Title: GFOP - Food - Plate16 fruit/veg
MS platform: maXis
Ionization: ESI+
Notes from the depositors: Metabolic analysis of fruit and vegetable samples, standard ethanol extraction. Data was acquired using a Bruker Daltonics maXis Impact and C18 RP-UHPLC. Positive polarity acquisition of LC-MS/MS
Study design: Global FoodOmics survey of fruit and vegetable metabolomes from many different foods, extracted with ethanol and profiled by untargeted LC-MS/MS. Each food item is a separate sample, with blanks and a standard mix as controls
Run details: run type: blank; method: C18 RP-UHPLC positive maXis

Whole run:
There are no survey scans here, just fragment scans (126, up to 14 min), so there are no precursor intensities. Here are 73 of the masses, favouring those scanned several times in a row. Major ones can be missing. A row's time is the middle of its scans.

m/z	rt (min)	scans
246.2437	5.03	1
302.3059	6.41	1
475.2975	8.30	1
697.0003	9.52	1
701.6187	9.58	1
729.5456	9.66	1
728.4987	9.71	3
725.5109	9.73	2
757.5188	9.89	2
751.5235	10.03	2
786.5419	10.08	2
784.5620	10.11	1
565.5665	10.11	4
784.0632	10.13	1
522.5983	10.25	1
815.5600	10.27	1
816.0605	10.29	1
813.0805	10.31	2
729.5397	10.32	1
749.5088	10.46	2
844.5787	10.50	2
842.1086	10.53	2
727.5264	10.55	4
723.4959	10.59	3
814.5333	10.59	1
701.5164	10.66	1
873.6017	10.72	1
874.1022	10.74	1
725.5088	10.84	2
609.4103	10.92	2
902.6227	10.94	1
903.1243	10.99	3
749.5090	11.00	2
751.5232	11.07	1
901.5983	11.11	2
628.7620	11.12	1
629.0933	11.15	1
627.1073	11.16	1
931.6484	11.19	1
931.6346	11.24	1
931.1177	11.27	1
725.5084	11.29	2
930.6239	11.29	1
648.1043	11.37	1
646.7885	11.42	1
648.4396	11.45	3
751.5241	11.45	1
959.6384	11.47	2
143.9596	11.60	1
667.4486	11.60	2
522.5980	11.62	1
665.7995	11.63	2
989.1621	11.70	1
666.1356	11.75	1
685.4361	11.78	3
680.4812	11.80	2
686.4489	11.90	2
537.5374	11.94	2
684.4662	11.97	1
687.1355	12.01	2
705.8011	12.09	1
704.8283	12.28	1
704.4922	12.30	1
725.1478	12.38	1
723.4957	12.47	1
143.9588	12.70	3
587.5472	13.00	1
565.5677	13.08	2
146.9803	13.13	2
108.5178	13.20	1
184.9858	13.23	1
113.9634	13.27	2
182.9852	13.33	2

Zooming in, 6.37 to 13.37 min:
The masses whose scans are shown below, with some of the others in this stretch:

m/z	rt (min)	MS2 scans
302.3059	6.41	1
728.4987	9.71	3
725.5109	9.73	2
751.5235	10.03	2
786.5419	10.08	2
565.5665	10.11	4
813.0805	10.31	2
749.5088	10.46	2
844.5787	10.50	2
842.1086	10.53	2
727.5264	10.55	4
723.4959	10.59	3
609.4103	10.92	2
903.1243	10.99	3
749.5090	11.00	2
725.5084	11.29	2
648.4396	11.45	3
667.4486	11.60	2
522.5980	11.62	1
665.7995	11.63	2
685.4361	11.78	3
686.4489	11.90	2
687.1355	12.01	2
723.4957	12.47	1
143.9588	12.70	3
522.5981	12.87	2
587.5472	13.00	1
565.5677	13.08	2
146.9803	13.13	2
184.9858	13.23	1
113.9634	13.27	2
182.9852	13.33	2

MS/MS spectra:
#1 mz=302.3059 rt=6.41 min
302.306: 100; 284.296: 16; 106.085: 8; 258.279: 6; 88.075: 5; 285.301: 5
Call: Ion formula C18H40NO2+; adduct and structure open.
Assigned peaks: 302.306 precursor | 284.296 C18H38NO+ | 258.279 C16H36NO+

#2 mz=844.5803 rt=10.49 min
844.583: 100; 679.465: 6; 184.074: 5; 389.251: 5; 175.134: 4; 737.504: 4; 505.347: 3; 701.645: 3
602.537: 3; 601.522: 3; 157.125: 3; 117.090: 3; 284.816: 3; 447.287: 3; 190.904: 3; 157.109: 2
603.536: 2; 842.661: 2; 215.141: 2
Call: Formula only (level 4): ion C49H83NO8P+; adduct uncertain.
Assigned peaks: 844.583 precursor | 679.465 C39H68O7P+ | 603.536 C39H71O4+ | 184.074 C5H15NO4P+ | 117.090 C6H13O2+

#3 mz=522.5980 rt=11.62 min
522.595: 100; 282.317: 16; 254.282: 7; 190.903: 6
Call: Ion formula C36H76N+; adduct and structure open. Likely class: Organonitrogen compounds.
Ranked candidates for C36H76N [M]+: didecyl(dioctyl)azanium, CCCCCCCCCC[N+](CCCCCCCC)(CCCCCCCC)CCCCCCCCCC (0.10) | didodecyl(dihexyl)azanium, CCCCCCCCCCCC[N+](CCCCCC)(CCCCCC)CCCCCCCCCCCC (0.05) | dibutyl-di(tetradecyl)azanium, CCCCCCCCCCCCCC[N+](CCCC)(CCCC)CCCCCCCCCCCCCC (0.05) | tetra(nonyl)azanium, CCCCCCCCC[N+](CCCCCCCCC)(CCCCCCCCC)CCCCCCCCC (0.05) | decyl-dodecyl-hexyl-octylazanium, CCCCCCCCCCCC[N+](CCCCCC)(CCCCCCCC)CCCCCCCCCC (0.03) | not listed (0.72)
Assigned peaks: 522.595 precursor | 282.317 C19H40N+

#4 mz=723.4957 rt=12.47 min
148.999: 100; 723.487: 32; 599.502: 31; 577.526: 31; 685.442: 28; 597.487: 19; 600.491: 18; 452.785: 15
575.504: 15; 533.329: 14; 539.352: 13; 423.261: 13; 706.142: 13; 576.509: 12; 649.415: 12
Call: Ion formula C39H73NaO8P+; adduct and structure open. This scan alone may not settle the call.

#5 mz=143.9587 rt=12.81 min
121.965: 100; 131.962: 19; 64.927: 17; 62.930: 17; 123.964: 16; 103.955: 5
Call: Likely inorganic or metal-containing ion.

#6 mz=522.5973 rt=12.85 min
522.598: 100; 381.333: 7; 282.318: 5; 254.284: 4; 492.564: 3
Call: Ion formula C36H76N+; adduct and structure open.

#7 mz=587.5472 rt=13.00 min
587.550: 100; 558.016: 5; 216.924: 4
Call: Ion formula C36H72N2NaO2+; adduct and structure open. This ion alone may not settle the call.

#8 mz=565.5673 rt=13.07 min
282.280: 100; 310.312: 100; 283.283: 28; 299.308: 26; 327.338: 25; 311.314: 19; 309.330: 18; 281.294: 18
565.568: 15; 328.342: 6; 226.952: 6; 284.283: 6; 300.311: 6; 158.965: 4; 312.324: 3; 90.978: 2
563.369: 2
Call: Ion formula probably C36H73N2O2+. This scan alone may not settle the call.

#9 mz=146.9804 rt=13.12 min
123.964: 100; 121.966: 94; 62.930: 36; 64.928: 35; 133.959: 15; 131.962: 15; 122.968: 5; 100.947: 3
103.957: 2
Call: Likely inorganic or metal-containing ion.

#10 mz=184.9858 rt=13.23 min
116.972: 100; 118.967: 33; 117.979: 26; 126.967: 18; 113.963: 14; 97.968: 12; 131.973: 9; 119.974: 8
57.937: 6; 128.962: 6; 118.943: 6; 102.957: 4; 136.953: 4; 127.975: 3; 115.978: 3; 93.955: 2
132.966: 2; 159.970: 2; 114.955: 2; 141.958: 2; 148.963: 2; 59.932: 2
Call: Likely inorganic or metal-containing ion.

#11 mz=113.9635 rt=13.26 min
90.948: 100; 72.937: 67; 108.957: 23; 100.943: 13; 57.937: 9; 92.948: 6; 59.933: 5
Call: Likely inorganic or metal-containing ion.

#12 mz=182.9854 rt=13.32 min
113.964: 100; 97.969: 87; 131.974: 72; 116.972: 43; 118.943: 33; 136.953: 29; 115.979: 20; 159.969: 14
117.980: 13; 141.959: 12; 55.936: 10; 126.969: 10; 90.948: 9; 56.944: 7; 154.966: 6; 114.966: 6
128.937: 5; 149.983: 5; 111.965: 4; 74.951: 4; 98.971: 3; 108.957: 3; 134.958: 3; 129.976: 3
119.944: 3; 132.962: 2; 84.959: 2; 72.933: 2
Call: Likely inorganic or metal-containing ion.

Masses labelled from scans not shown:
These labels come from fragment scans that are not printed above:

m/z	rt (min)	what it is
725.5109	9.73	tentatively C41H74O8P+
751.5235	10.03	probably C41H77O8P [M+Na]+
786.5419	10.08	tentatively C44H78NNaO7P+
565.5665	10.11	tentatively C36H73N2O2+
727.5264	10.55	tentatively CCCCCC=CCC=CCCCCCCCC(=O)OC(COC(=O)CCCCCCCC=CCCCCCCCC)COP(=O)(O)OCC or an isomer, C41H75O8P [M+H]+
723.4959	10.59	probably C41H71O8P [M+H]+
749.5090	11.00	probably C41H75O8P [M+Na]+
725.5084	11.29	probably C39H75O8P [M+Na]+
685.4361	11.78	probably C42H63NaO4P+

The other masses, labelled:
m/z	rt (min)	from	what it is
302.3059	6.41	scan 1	C18H40NO2+
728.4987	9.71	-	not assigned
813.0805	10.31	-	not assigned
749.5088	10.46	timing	probably [M+Na]+ of the molecule that gives 727.5264 (C41H75O8P)
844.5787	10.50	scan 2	C49H83NO8P+
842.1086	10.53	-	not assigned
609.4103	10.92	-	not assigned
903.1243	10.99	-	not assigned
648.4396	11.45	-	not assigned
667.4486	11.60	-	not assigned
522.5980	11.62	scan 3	C36H76N+
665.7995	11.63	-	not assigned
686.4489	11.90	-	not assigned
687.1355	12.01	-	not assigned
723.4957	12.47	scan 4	probably C39H73NaO8P+
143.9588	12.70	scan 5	probably an inorganic or metal-containing ion
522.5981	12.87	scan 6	probably C36H76N+
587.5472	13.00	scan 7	probably C36H72N2NaO2+
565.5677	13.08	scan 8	tentatively C36H73N2O2+
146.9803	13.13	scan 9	probably an inorganic or metal-containing ion
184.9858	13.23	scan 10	probably an inorganic or metal-containing ion
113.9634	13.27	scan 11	probably an inorganic or metal-containing ion
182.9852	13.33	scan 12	probably an inorganic or metal-containing ion

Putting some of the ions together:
- At 10.55 min, 2 masses probably come from one molecule, tentatively CCCCCC=CCC=CCCCCCCCC(=O)OC(COC(=O)CCCCCCCC=CCCCCCCCC)COP(=O)(O)OCC or an isomer (C41H75O8P): 727.5264 [M+H]+ and 749.5088 [M+Na]+.